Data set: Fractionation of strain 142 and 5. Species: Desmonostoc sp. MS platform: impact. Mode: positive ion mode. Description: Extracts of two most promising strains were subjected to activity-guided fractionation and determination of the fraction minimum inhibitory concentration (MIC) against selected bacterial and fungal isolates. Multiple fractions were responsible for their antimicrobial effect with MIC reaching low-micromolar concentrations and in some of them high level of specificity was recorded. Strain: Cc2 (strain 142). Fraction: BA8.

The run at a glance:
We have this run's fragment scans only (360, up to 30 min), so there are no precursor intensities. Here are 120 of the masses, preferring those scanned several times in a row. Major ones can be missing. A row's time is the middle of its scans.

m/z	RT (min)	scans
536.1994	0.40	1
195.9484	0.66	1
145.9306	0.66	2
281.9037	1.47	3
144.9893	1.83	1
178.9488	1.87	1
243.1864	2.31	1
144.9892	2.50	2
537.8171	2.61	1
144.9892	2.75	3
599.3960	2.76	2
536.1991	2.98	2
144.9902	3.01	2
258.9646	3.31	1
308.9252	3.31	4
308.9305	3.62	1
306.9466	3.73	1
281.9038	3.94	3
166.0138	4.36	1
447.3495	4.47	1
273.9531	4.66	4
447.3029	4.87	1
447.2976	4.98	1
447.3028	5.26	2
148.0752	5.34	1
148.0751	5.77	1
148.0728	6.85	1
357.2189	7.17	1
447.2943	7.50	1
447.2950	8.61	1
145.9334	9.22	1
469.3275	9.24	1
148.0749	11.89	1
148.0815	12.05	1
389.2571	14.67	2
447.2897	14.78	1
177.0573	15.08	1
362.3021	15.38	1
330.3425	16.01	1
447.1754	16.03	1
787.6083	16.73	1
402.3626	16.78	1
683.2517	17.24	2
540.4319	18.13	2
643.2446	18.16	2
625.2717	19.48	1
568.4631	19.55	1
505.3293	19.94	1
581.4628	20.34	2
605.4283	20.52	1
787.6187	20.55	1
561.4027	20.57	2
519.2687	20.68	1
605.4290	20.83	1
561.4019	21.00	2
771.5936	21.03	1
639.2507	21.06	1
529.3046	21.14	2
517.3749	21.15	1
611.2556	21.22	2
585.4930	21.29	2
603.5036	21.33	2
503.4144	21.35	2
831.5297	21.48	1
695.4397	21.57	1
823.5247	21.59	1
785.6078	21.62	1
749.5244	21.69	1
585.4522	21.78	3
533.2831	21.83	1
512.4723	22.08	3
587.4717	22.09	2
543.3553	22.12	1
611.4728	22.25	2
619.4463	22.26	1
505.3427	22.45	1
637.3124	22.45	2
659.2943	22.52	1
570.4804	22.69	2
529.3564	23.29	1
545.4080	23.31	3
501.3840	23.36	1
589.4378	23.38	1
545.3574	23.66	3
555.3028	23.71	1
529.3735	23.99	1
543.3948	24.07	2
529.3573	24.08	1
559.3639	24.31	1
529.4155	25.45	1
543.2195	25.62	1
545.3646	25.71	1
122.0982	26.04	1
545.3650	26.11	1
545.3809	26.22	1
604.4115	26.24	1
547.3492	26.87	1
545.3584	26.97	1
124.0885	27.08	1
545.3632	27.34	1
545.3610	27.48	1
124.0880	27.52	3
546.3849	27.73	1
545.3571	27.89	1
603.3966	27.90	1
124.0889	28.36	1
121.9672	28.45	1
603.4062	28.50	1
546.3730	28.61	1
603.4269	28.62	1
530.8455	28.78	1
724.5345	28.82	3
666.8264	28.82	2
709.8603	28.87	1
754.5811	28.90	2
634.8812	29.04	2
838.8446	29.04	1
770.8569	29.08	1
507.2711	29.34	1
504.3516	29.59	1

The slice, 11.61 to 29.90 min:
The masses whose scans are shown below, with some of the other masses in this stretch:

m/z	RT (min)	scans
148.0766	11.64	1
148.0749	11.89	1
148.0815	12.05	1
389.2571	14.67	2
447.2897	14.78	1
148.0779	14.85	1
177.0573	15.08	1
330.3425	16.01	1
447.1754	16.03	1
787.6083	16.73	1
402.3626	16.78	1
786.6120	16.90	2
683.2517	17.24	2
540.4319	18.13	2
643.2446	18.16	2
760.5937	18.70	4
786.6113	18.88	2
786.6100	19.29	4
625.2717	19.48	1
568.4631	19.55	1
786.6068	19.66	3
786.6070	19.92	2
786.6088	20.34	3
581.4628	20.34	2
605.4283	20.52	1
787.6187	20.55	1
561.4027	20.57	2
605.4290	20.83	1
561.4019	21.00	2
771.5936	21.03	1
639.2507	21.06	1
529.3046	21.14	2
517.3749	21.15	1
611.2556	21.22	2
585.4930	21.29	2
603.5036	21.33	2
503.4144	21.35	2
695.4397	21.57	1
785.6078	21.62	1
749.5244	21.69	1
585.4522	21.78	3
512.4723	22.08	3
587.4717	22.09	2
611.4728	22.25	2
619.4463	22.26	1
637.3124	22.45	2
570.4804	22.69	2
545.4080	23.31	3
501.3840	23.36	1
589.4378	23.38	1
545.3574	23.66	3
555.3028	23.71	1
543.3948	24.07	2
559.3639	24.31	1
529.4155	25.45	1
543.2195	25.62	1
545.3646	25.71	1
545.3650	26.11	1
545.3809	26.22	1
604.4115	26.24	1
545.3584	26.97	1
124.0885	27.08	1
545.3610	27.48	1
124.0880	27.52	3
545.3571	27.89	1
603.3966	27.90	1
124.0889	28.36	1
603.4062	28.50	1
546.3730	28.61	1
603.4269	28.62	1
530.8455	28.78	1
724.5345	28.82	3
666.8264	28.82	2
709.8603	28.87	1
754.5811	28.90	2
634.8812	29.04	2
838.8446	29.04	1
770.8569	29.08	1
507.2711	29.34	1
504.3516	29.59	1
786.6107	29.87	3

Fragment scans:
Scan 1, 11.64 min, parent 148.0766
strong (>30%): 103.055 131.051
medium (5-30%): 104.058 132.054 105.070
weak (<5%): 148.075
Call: Ion formula C9H10NO+; adduct and structure open. (p = 1.00).
Peaks: 103.055 C8H7+; 105.070 C8H9+; 131.051 C9H7O+; 148.075 C9H10NO+ precursor

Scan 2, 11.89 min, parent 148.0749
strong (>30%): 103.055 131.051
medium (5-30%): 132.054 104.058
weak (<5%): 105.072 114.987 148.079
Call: Ion formula C9H10NO+; adduct and structure open. (p = 0.91).
Peaks: 103.055 C8H7+; 131.051 C9H7O+; 148.079 C9H10NO+ precursor

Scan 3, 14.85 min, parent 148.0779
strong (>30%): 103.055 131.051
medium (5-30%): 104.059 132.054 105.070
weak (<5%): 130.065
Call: Ion formula C9H10NO+; adduct and structure open. (p = 1.00).
Peaks: 103.055 C8H7+; 105.070 C8H9+; 131.051 C9H7O+

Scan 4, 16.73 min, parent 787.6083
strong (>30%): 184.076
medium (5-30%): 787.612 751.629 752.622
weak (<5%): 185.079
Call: Ion formula probably C43H84N2O8P+.

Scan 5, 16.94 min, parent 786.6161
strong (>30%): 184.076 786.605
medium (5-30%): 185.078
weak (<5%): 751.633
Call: A weak lead: SM 38:4;O3, C43H81N2O7P, [M+NH4]+. (p = 0.54)

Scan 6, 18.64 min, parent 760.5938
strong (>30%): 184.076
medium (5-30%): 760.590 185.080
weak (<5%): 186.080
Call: Ion C42H83NO8P+, likely [M+H]+ of C42H82NO8P; structure open. (p = 0.98) Likely class: Glycerophospholipids.

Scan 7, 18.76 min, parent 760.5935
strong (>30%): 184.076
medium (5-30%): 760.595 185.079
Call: Ion C42H83NO8P+, likely [M+H]+ of C42H82NO8P; structure open. (p = 0.98)

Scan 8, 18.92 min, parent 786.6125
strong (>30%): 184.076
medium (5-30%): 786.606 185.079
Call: Ion formula C44H85NO8P+; adduct and structure open. (p = 0.96)

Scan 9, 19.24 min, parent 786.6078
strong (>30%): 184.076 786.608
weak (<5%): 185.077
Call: Ion formula C44H85NO8P+; adduct and structure open. (p = 1.00)

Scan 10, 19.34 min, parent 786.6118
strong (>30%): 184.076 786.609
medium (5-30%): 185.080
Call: Ion formula C44H85NO8P+; adduct and structure open. (p = 0.99) Likely class: Glycerophospholipids.

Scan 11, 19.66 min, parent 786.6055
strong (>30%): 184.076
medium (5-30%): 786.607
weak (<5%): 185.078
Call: Ion formula C44H85NO8P+; adduct and structure open. (p = 0.91)

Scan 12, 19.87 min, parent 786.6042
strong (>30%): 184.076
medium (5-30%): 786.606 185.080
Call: Ion formula C44H85NO8P+; adduct and structure open. (p = 1.00)

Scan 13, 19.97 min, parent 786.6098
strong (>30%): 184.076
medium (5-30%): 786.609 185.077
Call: Ion formula C44H85NO8P+; adduct and structure open. (p = 0.96)

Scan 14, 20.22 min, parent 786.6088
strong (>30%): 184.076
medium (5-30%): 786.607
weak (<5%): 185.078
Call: Ion formula C44H85NO8P+; adduct and structure open. (p = 0.96)

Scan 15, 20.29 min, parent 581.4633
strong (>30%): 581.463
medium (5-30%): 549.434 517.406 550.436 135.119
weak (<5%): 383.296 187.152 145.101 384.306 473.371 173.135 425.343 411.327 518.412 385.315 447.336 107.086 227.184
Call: Precursor loses CH4O to 549.434. By mass alone: 135.119 C10H15+.

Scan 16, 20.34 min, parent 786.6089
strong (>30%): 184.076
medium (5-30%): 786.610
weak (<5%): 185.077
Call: Ion formula C44H85NO8P+; adduct and structure open. (p = 0.96) Likely class: Glycerophospholipids.

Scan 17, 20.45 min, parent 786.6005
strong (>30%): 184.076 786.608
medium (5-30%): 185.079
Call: Ion formula probably C44H85NO8P+. A better scan would help confirm this. (p = 0.84)

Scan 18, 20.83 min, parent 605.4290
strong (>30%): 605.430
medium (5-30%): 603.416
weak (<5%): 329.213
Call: Ion formula probably C30H62NaO10+. A better scan would help confirm this.

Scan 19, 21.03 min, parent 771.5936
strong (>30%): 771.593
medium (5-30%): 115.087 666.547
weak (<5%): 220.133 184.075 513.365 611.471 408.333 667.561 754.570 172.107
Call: Precursor loses NH3 to 754.570. By mass alone: 115.087 C5H11N2O+.

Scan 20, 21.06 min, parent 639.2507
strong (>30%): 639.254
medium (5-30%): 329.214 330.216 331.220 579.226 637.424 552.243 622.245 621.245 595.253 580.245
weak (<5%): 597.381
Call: Ion formula probably C35H35N4O8+.

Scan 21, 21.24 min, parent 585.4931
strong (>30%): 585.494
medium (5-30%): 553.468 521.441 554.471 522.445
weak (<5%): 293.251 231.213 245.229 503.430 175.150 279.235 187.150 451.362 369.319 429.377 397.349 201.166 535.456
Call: Precursor loses CH4O to 553.468. Ranked ion formulas (unconfirmed): C38H65O4+, score 0.50. If right, neutral C38H64O4, [M+H]+. If C38H65O4+: peaks explained: 553.468 C37H61O3+, 535.456 C37H59O2+, 521.441 C36H57O2+, 503.430 C36H55O+, 429.377 C29H49O2+, 397.349 C28H45O+, 369.319 C26H41O+, 293.251 C19H33O2+, 279.235 C18H31O2+, 245.229 C18H29+, 231.213 C17H27+, 201.166 C15H21+, 187.150 C14H19+, 175.150 C13H19+.

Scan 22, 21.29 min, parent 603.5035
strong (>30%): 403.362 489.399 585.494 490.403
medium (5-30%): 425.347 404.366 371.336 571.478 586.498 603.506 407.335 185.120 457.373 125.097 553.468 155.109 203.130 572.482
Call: Ion formula probably C38H67O5+. (p = 0.59).
Peaks: 125.097 C8H13O+; 155.109 C9H15O2+; 185.120 C10H17O3+; 203.130 C10H19O4+; 371.336 C26H43O+; 403.362 C27H47O2+; 457.373 C30H49O3+; 489.399 C31H53O4+; 553.468 C37H61O3+; 571.478 C37H63O4+; 585.494 C38H65O4+; 603.506 C38H67O5+ precursor

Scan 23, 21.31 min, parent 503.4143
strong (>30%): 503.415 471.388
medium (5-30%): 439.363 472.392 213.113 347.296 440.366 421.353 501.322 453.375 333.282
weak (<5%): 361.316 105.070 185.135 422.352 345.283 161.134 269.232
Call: Ion formula probably C32H55O4+. (p = 0.78).
Peaks: 105.070 C8H9+; 161.134 C12H17+; 185.135 C14H17+; 213.113 C11H17O4+; 333.282 C22H37O2+; 345.283 C23H37O2+; 347.296 C23H39O2+; 361.316 C24H41O2+; 421.353 C30H45O+; 439.363 C30H47O2+; 453.375 C31H49O2+; 471.388 C31H51O3+; 503.415 C32H55O4+ precursor

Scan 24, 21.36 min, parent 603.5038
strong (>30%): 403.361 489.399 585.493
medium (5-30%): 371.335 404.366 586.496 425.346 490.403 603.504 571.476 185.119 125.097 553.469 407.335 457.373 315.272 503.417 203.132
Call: Ion formula probably C38H67O5+. (p = 0.61).
Peaks: 125.097 C8H13O+; 185.119 C10H17O3+; 203.132 C10H19O4+; 315.272 C22H35O+; 371.335 C26H43O+; 403.361 C27H47O2+; 457.373 C30H49O3+; 489.399 C31H53O4+; 503.417 C32H55O4+; 553.469 C37H61O3+; 571.476 C37H63O4+; 585.493 C38H65O4+; 603.504 C38H67O5+ precursor

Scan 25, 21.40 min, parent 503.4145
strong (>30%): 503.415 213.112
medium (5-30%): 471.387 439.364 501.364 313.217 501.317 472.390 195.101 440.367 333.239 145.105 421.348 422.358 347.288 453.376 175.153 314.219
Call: Ion formula probably C32H55O4+. (p = 0.54).
Peaks: 213.112 C11H17O4+; 421.348 C30H45O+; 439.364 C30H47O2+; 453.376 C31H49O2+; 471.387 C31H51O3+; 503.415 C32H55O4+ precursor

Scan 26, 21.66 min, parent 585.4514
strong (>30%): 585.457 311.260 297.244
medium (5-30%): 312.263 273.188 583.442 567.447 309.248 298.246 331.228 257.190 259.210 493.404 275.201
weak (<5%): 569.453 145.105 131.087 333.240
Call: Ion formula probably C37H61O5+.
Peaks: 131.087 C10H11+; 257.190 C18H25O+; 259.210 C18H27O+; 273.188 C18H25O2+; 275.201 C18H27O2+; 297.244 C18H33O3+; 309.248 C19H33O3+; 311.260 C19H35O3+; 331.228 C21H31O3+; 493.404 C34H53O2+; 567.447 C37H59O4+; 585.457 C37H61O5+ precursor

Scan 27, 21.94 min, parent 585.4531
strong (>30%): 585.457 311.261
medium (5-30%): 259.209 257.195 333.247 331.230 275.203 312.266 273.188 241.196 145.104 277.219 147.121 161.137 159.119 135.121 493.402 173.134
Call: Ion formula probably C37H61O5+.
Peaks: 145.104 C11H13+; 159.119 C12H15+; 173.134 C13H17+; 241.196 C18H25+; 257.195 C18H25O+; 259.209 C18H27O+; 273.188 C18H25O2+; 275.203 C18H27O2+; 277.219 C18H29O2+; 311.261 C19H35O3+; 331.230 C21H31O3+; 333.247 C21H33O3+; 585.457 C37H61O5+ precursor

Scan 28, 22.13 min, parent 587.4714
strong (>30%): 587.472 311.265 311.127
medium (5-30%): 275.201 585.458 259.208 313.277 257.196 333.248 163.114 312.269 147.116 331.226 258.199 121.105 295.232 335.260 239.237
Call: Ion formula probably C37H63O5+.

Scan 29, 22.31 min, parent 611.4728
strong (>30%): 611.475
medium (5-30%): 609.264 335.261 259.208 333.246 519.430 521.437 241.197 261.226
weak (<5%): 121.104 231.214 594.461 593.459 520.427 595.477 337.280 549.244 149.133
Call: Ion formula probably C39H63O5+. (p = 0.78). Likely class: Glycerolipids.
Peaks: 149.133 C11H17+; 231.214 C17H27+; 241.197 C18H25+; 259.208 C18H27O+; 261.226 C18H29O+; 333.246 C21H33O3+; 335.261 C21H35O3+; 337.280 C21H37O3+; 521.437 C36H57O2+; 593.459 C39H61O4+; 611.475 C39H63O5+ precursor

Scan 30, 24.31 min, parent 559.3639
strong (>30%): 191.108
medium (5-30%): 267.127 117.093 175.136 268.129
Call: Ranked ion formulas (unconfirmed): C33H51O7+, score 0.15.

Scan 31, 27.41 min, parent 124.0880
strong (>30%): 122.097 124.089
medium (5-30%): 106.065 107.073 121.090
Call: Ion formula probably C6H10N3+. This spectrum alone may not be enough to confirm it.

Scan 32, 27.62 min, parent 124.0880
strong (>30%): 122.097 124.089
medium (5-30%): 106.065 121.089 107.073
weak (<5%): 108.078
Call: Ion formula probably C6H10N3+. This spectrum alone may not be enough to confirm it.

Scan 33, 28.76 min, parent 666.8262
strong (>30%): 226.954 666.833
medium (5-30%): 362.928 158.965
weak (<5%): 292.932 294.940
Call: Likely inorganic or metal-containing ion. (p = 0.80)

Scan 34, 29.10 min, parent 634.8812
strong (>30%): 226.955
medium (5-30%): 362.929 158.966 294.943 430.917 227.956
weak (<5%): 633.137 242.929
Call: Likely salt cluster ion. (p = 0.80)

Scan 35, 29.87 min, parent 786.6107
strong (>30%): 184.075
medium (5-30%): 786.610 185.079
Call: Ion formula probably C44H85NO8P+. A better scan would help confirm this. (p = 0.75)

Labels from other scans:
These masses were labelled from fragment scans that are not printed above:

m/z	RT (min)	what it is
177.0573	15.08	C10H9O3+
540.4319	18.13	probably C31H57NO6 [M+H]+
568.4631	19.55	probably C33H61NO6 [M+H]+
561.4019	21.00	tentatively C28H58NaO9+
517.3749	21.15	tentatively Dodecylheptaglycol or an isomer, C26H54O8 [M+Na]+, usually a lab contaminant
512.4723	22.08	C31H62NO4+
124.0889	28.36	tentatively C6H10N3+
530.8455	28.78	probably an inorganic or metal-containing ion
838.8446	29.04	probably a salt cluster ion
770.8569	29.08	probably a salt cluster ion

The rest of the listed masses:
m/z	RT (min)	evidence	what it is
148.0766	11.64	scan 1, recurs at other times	C9H10NO+ (perhaps background, or a peak's tail)
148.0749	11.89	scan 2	C9H10NO+
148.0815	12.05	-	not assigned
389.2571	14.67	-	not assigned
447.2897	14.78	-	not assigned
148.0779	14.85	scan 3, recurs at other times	C9H10NO+ (perhaps background, or a peak's tail)
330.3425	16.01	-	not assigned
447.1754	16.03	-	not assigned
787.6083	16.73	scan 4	tentatively C43H84N2O8P+
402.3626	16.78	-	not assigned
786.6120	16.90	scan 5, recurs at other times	tentatively SM 38:4;O3, C43H81N2O7P [M+NH4]+ (perhaps background, or a peak's tail)
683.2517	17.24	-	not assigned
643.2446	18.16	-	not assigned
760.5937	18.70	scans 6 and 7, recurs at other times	probably C42H82NO8P [M+H]+ (perhaps background, or a peak's tail)
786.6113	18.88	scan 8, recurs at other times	C44H85NO8P+ (perhaps background, or a peak's tail)
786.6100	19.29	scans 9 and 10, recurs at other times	C44H85NO8P+ (perhaps background, or a peak's tail)
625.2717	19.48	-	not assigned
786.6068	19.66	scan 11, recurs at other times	C44H85NO8P+ (perhaps background, or a peak's tail)
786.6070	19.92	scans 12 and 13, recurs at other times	C44H85NO8P+ (perhaps background, or a peak's tail)
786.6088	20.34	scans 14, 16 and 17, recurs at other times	C44H85NO8P+ (perhaps background, or a peak's tail)
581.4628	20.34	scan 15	not assigned
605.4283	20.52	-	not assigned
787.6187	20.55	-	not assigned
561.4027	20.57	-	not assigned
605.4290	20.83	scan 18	tentatively C30H62NaO10+
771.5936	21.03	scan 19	not assigned
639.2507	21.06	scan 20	tentatively C35H35N4O8+
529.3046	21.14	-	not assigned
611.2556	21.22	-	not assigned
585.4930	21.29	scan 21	not assigned
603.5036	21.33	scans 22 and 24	tentatively C38H67O5+
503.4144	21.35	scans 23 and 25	tentatively C32H55O4+
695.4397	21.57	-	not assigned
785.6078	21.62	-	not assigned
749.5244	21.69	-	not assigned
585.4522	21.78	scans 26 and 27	tentatively C37H61O5+
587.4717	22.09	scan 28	tentatively C37H63O5+
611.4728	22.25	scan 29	tentatively C39H63O5+
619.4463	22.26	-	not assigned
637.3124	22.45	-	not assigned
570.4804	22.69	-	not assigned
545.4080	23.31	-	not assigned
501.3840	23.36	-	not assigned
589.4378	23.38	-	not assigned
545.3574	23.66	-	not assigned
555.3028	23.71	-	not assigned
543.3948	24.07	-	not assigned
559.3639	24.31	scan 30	not assigned
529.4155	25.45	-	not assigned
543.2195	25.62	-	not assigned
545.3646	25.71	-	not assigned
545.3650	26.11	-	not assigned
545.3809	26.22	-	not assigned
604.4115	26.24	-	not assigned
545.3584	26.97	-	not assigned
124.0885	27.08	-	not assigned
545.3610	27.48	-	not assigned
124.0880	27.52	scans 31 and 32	tentatively C6H10N3+
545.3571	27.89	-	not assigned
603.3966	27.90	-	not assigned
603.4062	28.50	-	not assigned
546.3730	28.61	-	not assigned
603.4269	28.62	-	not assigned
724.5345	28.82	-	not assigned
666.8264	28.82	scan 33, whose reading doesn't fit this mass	not assigned
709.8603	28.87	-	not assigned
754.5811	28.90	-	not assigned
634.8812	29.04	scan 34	probably a salt cluster ion
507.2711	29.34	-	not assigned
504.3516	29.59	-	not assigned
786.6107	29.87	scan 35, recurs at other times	tentatively C44H85NO8P+ (perhaps background, or a peak's tail)